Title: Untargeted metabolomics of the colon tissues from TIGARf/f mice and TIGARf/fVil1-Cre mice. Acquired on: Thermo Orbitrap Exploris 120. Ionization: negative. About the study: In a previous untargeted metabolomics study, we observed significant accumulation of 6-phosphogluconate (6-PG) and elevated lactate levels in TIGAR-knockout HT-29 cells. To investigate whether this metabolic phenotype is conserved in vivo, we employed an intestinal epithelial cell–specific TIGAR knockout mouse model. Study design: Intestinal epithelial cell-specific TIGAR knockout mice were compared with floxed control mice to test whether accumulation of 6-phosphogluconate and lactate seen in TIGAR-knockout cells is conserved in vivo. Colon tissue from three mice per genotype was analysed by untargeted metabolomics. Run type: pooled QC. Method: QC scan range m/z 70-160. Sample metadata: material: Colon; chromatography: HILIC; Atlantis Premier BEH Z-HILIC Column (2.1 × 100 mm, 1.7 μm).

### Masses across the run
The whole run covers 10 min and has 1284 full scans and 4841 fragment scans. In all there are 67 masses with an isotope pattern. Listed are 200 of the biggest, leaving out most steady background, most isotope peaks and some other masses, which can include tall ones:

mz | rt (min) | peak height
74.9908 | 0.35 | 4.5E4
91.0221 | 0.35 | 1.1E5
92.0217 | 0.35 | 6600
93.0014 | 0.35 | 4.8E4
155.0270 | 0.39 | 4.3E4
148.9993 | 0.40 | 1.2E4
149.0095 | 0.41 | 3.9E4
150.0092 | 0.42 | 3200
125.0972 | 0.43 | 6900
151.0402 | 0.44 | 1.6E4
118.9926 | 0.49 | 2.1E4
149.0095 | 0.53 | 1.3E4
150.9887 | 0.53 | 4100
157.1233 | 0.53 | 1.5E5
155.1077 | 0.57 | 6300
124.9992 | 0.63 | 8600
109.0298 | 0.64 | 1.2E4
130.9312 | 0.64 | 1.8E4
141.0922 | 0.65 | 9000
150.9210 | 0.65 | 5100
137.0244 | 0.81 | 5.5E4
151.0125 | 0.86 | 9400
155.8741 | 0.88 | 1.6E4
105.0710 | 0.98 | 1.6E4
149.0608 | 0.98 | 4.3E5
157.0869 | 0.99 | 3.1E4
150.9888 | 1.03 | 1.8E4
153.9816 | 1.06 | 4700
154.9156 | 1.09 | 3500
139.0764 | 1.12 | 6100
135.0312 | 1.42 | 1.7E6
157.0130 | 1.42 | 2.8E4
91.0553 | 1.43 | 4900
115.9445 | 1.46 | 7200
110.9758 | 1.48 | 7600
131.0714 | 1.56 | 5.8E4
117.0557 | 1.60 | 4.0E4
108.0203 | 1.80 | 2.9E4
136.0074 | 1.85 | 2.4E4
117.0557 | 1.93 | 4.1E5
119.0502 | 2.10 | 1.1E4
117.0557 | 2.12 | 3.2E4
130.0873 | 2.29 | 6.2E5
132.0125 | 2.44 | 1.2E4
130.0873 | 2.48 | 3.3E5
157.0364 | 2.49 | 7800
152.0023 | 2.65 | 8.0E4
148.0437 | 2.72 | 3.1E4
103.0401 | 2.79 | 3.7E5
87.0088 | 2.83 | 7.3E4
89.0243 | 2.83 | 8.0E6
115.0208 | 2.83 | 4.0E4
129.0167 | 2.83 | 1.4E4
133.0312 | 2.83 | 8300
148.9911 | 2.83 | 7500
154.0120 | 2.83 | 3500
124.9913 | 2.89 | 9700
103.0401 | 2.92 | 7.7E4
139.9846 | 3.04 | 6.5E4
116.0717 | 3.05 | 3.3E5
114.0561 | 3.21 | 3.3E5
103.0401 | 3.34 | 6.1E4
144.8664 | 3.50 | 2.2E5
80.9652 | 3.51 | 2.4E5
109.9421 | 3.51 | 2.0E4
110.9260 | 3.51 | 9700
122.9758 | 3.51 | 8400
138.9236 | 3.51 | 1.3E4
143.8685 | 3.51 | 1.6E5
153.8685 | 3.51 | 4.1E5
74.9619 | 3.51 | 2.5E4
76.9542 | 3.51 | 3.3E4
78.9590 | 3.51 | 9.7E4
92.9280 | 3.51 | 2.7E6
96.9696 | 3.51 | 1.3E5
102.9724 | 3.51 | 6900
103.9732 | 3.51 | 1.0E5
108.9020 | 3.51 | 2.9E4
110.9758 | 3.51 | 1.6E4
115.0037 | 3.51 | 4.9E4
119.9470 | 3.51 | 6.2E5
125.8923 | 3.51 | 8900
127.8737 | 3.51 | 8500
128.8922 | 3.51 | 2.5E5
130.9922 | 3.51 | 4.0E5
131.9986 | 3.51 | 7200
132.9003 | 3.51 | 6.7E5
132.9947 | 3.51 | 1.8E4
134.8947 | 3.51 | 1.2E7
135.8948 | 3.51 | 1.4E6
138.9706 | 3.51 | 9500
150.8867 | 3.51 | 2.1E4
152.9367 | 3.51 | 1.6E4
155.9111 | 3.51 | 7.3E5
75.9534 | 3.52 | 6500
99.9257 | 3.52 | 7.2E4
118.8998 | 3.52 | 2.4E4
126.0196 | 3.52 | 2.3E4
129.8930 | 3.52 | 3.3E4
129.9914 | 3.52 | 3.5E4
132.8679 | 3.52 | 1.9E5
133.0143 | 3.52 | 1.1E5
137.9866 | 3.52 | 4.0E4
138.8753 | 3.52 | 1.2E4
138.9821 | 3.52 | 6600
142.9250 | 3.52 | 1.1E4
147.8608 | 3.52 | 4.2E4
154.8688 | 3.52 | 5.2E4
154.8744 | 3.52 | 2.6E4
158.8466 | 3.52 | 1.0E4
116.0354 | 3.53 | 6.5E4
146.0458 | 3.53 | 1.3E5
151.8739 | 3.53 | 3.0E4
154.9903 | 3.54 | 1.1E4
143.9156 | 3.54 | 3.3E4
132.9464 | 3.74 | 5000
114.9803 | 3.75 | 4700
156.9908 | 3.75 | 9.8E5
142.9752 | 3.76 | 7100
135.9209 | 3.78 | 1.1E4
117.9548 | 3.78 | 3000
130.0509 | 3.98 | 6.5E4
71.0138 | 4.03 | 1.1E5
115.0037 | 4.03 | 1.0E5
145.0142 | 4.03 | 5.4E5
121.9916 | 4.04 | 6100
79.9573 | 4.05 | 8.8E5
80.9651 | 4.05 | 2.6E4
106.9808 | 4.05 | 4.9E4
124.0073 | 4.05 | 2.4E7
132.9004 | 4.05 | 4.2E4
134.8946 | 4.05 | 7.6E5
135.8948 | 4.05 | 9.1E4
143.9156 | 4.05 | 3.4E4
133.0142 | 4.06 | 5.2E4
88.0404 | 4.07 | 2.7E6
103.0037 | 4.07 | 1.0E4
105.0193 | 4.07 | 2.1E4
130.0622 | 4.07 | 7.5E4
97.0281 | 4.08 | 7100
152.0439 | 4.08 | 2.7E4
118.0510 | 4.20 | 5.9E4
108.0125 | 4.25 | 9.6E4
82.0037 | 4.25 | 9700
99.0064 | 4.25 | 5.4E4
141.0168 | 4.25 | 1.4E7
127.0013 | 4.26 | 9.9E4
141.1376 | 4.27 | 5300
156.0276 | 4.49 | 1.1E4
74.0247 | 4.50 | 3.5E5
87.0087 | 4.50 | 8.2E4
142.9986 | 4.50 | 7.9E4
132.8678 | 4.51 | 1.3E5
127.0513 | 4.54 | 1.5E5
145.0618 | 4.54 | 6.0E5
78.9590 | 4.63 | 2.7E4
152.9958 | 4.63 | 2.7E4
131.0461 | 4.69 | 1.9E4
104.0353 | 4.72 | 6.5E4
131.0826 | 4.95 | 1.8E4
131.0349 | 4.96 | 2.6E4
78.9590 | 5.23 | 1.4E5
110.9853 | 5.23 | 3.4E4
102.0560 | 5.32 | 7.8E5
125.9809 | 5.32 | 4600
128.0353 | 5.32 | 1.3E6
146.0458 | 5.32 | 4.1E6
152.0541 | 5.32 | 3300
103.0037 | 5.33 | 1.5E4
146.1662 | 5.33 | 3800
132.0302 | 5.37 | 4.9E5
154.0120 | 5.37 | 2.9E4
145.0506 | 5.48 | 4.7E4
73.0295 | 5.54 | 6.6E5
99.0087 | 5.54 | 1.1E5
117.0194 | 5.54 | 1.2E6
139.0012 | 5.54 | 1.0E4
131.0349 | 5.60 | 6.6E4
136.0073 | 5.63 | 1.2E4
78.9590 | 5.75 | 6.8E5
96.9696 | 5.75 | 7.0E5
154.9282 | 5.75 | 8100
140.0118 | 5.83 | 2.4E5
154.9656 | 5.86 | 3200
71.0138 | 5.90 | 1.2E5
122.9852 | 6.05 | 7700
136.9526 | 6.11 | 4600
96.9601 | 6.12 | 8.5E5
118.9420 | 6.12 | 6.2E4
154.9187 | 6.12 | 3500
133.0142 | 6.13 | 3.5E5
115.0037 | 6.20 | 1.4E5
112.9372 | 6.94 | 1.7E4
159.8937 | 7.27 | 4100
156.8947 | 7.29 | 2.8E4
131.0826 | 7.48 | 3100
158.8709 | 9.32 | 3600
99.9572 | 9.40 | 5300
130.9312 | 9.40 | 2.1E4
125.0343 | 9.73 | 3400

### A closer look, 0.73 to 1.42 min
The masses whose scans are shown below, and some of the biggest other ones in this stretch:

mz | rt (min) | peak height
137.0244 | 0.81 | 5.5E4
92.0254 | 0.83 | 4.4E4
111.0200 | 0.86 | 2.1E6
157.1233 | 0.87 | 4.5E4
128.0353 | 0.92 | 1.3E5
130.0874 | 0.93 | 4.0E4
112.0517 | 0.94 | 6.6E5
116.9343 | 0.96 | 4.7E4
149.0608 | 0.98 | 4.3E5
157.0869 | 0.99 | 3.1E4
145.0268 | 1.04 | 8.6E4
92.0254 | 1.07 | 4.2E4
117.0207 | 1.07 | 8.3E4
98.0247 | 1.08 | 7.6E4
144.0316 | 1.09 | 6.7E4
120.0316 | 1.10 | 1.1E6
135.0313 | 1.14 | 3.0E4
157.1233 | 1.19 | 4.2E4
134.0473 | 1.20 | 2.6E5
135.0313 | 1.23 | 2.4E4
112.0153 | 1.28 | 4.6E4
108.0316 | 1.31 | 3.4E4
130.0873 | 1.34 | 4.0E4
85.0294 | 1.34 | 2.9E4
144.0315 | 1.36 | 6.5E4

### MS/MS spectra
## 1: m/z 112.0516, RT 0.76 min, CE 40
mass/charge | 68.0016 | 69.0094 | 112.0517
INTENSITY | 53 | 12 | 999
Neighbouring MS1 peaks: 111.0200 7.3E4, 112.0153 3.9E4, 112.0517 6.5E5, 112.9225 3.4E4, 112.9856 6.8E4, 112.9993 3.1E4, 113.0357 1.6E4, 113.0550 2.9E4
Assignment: Likely formula C4H7N3O ([M-H]-, ion C4H6N3O-). Estimated probability 0.99.
Chance of each structure for C4H7N3O [M-H]-: 0.19 3-cyano-1,1-dimethylurea, CN(C)C(=O)NC#N; 0.13 Creatinine, CN1CC(=O)NC1=N; 0.68 none of these
Peak formulas, by exact mass: 112.0517 precursor; 69.0094 C2HN2O- (loss of C2H5N); 68.0016 C2N2O-•

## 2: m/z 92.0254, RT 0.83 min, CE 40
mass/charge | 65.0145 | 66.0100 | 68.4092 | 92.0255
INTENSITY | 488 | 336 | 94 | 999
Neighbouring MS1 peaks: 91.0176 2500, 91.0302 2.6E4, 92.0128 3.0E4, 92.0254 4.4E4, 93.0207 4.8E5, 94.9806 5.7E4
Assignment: Likely formula C4H3N3 ([M-H]-, ion C4H2N3-). Estimated probability 0.99.
Peak formulas, by exact mass: 92.0255 precursor; 65.0145 C3HN2- (loss of HCN)

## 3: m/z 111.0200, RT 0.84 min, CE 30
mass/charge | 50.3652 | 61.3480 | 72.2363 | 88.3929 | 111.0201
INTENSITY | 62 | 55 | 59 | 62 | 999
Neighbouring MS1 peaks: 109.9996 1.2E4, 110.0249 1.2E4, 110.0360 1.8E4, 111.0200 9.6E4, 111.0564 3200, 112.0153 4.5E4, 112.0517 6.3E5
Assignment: Composition C4H3N2O2-; not identified further. A better scan would help confirm this.

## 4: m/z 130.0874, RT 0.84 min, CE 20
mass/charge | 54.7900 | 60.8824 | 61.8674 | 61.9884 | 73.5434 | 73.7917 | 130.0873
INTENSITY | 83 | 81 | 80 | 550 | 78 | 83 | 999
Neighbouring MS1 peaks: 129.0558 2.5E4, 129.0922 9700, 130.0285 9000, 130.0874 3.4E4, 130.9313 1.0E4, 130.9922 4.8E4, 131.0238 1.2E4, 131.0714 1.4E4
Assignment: Composition C6H12NO2-; not identified further. A better scan would help confirm this.

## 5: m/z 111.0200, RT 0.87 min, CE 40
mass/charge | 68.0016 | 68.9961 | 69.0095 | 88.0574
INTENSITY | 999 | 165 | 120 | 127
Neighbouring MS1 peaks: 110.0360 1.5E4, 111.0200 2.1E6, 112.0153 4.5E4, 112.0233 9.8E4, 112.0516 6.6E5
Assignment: Composition C4H3N2O2-; not identified further. Estimated probability 0.98.
Peak formulas, by exact mass: 69.0095 C2HN2O- (loss of C2H2O); 68.0016 C2N2O-•

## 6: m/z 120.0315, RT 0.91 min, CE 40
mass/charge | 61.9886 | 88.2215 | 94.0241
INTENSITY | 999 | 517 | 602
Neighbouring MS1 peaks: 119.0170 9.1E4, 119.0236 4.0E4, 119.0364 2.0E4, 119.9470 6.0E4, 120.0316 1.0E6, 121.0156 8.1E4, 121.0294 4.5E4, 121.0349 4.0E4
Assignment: Composition C4H2N5-; not identified further. A better scan would help confirm this. Much of the strong signal is not assigned to this ion.

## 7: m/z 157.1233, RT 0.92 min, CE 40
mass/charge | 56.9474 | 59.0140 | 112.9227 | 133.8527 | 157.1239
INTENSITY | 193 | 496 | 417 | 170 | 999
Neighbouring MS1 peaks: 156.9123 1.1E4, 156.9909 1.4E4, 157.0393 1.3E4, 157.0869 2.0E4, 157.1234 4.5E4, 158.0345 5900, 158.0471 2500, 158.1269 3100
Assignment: Ion formula probably C9H17O2-. The spectrum may be mixed.

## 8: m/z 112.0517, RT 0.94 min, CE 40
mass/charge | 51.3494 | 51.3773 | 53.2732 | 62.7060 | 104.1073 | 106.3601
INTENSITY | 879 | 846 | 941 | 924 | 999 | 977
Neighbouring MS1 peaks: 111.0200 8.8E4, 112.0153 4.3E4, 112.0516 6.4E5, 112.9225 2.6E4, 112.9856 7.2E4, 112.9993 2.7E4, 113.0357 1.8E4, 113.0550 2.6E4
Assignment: Composition C4H6N3O-; not identified further. A better scan would help confirm this. Much of the strong signal is not assigned to this ion.

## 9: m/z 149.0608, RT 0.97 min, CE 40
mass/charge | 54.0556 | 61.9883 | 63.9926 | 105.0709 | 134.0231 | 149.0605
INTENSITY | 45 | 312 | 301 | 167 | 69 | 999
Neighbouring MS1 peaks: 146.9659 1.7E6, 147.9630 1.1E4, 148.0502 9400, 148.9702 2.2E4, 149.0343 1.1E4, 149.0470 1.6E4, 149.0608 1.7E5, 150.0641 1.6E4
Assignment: Composition C9H9O2-; not identified further.

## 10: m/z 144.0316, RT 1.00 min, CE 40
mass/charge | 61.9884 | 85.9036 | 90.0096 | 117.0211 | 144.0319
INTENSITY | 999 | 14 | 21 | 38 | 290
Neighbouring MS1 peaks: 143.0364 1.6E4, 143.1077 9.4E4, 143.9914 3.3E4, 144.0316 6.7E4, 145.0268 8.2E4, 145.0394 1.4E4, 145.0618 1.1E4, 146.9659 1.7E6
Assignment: Ion formula probably C6H2N5-. Much of the strong signal is not assigned to this ion.

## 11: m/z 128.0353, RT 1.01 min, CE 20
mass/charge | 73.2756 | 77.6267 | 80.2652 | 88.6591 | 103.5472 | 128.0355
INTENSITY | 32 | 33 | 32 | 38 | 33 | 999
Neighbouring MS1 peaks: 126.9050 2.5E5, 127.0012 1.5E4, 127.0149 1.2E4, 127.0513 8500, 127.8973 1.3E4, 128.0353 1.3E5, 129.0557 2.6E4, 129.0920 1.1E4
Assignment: Ion formula probably C5H6NO3-. A better scan would help confirm this.

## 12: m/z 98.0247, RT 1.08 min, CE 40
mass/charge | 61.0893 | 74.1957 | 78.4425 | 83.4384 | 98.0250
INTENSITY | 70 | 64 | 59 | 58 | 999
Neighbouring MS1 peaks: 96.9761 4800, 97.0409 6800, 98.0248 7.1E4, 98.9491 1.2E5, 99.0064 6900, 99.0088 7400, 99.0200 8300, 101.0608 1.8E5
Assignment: Ion formula probably C4H4NO2-. Possibly formed in the source.

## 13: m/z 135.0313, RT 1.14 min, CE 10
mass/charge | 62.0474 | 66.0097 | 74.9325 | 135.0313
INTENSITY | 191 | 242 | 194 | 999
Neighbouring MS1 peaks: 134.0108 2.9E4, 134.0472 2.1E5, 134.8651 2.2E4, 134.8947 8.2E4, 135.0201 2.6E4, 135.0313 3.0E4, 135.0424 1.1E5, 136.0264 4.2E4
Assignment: Ion formula probably C5H3N4O-. The spectrum may be mixed.

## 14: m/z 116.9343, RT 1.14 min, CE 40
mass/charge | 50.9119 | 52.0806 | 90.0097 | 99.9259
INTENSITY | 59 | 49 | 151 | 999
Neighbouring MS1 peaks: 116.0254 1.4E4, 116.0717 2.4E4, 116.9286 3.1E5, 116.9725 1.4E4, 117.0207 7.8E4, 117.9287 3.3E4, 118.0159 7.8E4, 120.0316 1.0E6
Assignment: Likely inorganic or metal-containing ion. Estimated probability 0.65. The spectrum may be mixed.

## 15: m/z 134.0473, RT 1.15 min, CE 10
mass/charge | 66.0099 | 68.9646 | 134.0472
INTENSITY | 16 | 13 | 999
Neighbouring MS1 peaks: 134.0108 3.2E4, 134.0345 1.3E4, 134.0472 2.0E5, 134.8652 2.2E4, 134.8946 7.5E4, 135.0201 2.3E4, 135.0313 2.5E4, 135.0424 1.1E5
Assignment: Composition C5H4N5-; not identified further. A better scan would help confirm this. Estimated probability 0.97.

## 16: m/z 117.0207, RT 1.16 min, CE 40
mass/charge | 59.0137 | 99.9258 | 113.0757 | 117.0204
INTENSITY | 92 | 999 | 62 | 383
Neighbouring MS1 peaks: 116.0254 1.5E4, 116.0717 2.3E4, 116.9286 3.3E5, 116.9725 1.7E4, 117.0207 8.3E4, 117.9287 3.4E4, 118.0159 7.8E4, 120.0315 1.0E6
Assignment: Likely inorganic or metal-containing ion. A better scan would help confirm this. Estimated probability 0.78. The spectrum may be mixed.

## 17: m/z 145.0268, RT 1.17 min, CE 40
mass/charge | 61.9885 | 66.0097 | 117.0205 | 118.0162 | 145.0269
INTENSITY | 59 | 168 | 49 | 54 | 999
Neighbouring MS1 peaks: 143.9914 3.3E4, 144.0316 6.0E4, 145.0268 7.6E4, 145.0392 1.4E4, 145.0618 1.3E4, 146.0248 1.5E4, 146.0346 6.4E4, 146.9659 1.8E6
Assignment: Composition C5HN6-; not identified further.

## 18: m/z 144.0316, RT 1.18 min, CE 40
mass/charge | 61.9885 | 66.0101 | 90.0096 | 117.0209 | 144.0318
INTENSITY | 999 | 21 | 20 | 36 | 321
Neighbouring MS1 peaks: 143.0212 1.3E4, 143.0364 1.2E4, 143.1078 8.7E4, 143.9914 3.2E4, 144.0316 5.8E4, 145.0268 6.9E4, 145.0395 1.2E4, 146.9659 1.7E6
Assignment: Ion formula probably C6H2N5-. Much of the strong signal is not assigned to this ion. The spectrum may be mixed.

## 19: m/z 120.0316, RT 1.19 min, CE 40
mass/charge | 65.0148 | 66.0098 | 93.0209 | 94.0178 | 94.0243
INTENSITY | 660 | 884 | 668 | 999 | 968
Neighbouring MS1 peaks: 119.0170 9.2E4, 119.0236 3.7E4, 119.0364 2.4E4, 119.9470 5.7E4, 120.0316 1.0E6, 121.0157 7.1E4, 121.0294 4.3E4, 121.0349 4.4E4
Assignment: Likely formula C4H3N5 ([M-H]-, ion C4H2N5-). Estimated probability 0.85.
Peak formulas, by exact mass: 65.0148 C3HN2- (loss of CHN3)

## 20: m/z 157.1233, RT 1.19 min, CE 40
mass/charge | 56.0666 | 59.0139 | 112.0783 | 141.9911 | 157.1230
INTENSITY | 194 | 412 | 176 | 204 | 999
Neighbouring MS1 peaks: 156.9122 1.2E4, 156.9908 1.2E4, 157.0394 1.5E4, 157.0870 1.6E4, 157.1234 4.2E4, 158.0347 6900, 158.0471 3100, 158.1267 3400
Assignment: Likely formula C9H18O2 ([M-H]-, ion C9H17O2-). The spectrum may be mixed.

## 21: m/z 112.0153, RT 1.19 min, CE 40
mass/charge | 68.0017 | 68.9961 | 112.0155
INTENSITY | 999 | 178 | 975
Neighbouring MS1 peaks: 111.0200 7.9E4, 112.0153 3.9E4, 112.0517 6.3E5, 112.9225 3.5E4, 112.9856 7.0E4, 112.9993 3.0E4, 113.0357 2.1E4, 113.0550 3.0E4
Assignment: Likely formula C3H3N3O2 ([M-H]-, ion C3H2N3O2-). Estimated probability 0.83. The spectrum may be mixed.
Peak formulas, by exact mass: 112.0155 precursor; 68.0017 C2N2O-•

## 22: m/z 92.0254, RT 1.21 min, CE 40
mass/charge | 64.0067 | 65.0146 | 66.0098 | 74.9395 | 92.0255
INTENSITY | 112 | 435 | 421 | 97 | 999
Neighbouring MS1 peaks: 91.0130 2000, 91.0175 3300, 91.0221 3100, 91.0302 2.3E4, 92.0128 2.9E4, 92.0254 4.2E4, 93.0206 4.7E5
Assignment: Likely formula C4H3N3 ([M-H]-, ion C4H2N3-). Estimated probability 0.96.
Peak formulas, by exact mass: 92.0255 precursor; 65.0146 C3HN2- (loss of HCN); 64.0067 C3N2-•

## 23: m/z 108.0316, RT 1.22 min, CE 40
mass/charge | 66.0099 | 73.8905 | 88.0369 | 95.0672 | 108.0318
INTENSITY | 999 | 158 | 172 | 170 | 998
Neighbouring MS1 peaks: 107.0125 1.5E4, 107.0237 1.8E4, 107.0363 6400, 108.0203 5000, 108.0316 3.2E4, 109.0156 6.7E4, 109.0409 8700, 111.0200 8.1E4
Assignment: Likely formula C3H3N5 ([M-H]-, ion C3H2N5-). Estimated probability 0.90.

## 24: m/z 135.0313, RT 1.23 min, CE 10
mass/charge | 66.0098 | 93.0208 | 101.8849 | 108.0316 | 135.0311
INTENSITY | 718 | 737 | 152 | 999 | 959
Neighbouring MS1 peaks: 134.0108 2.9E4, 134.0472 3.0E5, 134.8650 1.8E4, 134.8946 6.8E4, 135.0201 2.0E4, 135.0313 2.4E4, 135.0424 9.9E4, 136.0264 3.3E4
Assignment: Composition C5H3N4O-; not identified further. Estimated probability 1.00. The spectrum may be mixed.

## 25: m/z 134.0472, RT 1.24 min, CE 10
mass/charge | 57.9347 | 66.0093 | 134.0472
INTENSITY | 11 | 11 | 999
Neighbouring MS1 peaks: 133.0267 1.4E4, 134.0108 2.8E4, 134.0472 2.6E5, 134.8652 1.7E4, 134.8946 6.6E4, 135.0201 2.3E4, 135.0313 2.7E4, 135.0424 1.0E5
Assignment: Composition C5H4N5-; not identified further. A better scan would help confirm this. Estimated probability 0.97.

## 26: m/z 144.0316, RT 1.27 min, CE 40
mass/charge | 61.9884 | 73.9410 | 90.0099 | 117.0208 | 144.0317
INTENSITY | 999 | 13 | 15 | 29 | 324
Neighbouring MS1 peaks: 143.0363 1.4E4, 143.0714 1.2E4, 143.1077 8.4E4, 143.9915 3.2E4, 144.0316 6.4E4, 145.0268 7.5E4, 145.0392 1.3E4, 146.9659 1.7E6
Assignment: Ion formula probably C6H2N5-. Much of the strong signal is not assigned to this ion. The spectrum may be mixed.

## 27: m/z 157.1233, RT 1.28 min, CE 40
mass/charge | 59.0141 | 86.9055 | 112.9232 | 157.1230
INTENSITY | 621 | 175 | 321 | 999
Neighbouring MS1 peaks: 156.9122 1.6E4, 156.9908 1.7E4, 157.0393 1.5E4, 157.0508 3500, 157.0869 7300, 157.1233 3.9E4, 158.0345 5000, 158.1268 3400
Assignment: Likely formula C9H18O2 ([M-H]-, ion C9H17O2-). Estimated probability 0.77. The spectrum may be mixed.
Chance of each structure for C9H18O2 [M-H]-: 0.25 Heptyl acetate, CCCCCCCOC(C)=O; 0.75 none of these
Peak formulas, by exact mass: 157.1230 precursor; 59.0141 C2H3O2- (loss of C7H14)

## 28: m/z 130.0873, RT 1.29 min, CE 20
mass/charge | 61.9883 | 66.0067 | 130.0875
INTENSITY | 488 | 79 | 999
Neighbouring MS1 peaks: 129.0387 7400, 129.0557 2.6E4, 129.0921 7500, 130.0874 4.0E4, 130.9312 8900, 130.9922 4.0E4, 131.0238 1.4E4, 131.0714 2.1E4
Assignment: Composition C6H12NO2-; not identified further. A better scan would help confirm this.

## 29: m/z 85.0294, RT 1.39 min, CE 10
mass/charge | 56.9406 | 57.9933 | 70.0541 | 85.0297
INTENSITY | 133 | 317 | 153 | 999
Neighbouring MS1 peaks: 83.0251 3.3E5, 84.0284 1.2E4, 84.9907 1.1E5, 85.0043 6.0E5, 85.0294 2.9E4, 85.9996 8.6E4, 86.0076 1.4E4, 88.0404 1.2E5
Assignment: Composition C4H5O2-; not identified further. Another ion of the same compound would help confirm this. The spectrum may be mixed.

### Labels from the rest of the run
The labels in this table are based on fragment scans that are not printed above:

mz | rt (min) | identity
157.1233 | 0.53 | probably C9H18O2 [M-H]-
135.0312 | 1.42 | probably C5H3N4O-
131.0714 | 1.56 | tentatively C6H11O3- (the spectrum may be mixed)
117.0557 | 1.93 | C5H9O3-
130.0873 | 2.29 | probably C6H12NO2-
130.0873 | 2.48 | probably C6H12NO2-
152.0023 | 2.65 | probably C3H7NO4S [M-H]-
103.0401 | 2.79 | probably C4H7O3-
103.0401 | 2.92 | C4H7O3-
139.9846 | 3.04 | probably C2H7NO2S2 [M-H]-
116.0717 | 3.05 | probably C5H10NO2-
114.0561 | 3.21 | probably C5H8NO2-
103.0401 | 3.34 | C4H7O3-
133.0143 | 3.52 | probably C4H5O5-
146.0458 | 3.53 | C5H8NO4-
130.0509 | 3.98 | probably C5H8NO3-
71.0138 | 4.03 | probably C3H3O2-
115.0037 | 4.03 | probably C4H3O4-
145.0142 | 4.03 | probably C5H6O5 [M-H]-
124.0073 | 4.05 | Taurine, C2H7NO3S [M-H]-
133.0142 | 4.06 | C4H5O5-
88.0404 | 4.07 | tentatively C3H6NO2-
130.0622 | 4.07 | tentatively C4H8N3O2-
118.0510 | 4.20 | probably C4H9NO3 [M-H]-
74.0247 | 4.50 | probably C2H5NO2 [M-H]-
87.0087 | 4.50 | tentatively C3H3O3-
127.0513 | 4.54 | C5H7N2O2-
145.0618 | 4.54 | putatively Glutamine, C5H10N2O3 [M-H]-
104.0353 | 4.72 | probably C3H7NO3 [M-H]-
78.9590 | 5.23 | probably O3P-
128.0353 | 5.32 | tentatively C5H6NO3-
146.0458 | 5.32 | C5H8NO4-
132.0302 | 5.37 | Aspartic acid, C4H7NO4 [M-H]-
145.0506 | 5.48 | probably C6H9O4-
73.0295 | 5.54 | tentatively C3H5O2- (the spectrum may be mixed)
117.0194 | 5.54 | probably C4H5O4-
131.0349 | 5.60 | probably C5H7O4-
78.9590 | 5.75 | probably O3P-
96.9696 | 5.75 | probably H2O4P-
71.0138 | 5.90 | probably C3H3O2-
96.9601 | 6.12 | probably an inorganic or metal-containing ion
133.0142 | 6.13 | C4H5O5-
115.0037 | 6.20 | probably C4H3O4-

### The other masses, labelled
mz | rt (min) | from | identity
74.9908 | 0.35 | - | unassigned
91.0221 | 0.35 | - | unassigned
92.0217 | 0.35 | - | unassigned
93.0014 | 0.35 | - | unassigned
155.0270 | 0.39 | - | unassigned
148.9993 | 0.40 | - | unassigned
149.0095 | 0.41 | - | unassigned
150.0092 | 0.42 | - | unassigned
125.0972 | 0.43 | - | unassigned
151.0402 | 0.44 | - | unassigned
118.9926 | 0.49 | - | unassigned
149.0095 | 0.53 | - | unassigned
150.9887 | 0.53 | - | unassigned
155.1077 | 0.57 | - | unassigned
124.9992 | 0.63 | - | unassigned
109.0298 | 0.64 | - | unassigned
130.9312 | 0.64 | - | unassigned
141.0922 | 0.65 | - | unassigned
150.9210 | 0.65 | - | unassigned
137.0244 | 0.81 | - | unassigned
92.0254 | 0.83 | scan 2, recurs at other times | probably C4H3N3 [M-H]- (perhaps background, or a peak's tail)
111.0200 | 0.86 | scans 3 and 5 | probably C4H3N2O2-
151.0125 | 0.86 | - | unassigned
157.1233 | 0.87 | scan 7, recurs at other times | tentatively C9H17O2- (the spectrum may be mixed) (perhaps background, or a peak's tail)
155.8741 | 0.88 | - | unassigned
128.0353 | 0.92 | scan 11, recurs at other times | tentatively C5H6NO3- (perhaps background, or a peak's tail)
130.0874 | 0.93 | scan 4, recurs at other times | probably C6H12NO2- (perhaps background, or a peak's tail)
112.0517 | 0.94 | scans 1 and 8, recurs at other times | probably C4H7N3O [M-H]- (perhaps background, or a peak's tail)
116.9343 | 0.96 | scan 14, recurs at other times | probably an inorganic or metal-containing ion (perhaps background, or a peak's tail)
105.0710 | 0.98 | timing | probably an in-source fragment of the molecule that gives 149.0608 (C9H9O2-)
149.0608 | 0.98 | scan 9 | probably C9H9O2-
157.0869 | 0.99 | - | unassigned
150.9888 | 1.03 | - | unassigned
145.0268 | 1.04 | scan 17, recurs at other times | probably C5HN6- (perhaps background, or a peak's tail)
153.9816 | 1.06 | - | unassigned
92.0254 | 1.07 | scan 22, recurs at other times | probably C4H3N3 [M-H]- (perhaps background, or a peak's tail)
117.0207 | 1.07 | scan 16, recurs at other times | probably an inorganic or metal-containing ion (perhaps background, or a peak's tail)
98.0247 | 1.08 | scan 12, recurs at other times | tentatively C4H4NO2- (perhaps background, or a peak's tail)
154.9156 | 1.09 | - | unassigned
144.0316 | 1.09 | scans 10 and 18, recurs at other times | tentatively C6H2N5- (the spectrum may be mixed) (perhaps background, or a peak's tail)
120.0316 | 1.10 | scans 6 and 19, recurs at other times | probably C4H3N5 [M-H]- (perhaps background, or a peak's tail)
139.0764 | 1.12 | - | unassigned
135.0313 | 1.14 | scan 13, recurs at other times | tentatively C5H3N4O- (the spectrum may be mixed) (perhaps background, or a peak's tail)
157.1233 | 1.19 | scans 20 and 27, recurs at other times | probably C9H18O2 [M-H]- (the spectrum may be mixed) (perhaps background, or a peak's tail)
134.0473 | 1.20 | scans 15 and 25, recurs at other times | probably C5H4N5- (perhaps background, or a peak's tail)
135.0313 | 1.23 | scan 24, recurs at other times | C5H3N4O- (the spectrum may be mixed) (perhaps background, or a peak's tail)
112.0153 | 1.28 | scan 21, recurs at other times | probably C3H3N3O2 [M-H]- (the spectrum may be mixed) (perhaps background, or a peak's tail)
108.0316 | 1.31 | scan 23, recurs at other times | probably C3H3N5 [M-H]- (perhaps background, or a peak's tail)
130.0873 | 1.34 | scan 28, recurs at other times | probably C6H12NO2- (perhaps background, or a peak's tail)
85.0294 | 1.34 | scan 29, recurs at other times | probably C4H5O2- (the spectrum may be mixed) (perhaps background, or a peak's tail)
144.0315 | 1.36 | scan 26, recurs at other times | tentatively C6H2N5- (the spectrum may be mixed) (perhaps background, or a peak's tail)
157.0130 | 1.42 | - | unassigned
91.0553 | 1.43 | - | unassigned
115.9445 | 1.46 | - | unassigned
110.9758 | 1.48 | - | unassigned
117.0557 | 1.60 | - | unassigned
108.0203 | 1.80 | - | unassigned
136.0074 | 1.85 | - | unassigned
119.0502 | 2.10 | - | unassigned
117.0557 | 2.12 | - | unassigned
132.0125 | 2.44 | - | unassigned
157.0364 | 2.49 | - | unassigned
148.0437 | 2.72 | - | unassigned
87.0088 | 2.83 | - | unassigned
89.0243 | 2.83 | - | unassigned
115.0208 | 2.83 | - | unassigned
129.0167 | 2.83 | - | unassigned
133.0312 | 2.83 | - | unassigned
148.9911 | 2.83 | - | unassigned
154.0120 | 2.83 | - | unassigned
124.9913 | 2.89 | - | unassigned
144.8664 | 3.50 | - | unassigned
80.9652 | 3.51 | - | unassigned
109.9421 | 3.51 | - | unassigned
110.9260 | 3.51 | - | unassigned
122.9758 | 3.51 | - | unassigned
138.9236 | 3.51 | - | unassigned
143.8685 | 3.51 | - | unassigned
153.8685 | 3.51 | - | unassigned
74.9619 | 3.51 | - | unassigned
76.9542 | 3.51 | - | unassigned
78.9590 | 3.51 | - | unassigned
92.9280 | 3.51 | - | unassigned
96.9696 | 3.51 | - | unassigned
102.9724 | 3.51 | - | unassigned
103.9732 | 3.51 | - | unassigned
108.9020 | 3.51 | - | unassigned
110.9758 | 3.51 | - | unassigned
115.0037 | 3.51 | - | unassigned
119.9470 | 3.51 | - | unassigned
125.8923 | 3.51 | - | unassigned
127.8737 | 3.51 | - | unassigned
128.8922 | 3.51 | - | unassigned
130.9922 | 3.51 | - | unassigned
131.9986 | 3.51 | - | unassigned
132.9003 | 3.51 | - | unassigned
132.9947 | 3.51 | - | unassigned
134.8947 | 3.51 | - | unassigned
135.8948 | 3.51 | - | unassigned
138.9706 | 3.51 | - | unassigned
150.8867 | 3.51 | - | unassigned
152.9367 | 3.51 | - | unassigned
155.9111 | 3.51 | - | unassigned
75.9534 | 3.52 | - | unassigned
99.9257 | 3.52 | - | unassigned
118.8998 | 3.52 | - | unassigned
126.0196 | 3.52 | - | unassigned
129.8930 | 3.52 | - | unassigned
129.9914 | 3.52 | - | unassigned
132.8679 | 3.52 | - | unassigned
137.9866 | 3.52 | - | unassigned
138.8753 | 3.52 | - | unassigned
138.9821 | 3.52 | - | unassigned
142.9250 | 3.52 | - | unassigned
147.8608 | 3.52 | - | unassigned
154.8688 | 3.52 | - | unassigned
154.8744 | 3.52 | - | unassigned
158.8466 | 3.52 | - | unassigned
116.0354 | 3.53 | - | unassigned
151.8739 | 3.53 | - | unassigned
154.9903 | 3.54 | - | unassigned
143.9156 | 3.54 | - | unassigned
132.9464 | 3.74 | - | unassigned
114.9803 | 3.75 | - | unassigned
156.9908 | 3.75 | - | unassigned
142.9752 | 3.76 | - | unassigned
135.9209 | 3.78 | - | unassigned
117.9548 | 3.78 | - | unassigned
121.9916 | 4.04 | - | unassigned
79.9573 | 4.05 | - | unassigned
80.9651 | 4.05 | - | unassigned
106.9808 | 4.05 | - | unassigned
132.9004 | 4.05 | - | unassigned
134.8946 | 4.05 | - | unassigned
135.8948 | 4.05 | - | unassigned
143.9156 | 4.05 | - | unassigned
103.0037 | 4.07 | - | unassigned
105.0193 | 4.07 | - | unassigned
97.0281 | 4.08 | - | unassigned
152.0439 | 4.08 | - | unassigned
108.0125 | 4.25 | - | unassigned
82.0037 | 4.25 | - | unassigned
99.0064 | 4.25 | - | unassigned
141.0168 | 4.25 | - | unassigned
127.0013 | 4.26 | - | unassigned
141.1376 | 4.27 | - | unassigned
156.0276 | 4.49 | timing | probably [M-H+CH3COONa]- of the molecule that gives 74.0247 (C2H5NO2)
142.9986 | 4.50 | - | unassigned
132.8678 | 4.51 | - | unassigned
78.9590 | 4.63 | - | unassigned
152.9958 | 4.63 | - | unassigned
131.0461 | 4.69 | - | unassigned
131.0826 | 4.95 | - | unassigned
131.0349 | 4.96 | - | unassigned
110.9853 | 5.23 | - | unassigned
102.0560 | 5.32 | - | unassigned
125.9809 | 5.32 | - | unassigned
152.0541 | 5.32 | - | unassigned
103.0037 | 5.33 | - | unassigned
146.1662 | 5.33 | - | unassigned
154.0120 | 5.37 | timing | probably [M+Na-2H]- of the molecule that gives 132.0302 (Aspartic acid)
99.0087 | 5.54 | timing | probably [M-H-H2O]- of the molecule that gives 117.0194 (C4H6O4)
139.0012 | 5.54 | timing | probably [M+Na-2H]- of the molecule that gives 117.0194 (C4H6O4)
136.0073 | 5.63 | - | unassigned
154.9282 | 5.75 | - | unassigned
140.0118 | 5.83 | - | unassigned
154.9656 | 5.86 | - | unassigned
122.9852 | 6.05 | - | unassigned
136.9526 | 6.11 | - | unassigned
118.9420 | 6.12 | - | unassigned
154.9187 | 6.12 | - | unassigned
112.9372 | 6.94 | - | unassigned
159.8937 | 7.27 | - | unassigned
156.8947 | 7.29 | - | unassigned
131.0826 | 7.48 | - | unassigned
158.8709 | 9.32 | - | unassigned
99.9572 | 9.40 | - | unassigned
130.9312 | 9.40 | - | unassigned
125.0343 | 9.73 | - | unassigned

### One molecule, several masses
- At 4.50 min, 2 masses probably come from one molecule, C2H5NO2: 74.0247 [M-H]- and 156.0276 [M-H+CH3COONa]-.
- At 5.37 min, 2 masses probably come from one molecule, Aspartic acid (C4H7NO4): 132.0302 [M-H]- and 154.0120 [M+Na-2H]-.
- At 5.54 min, 3 masses probably come from one molecule, C4H6O4: 117.0194 [M-H]-, 139.0012 [M+Na-2H]- and 99.0087 [M-H-H2O]-.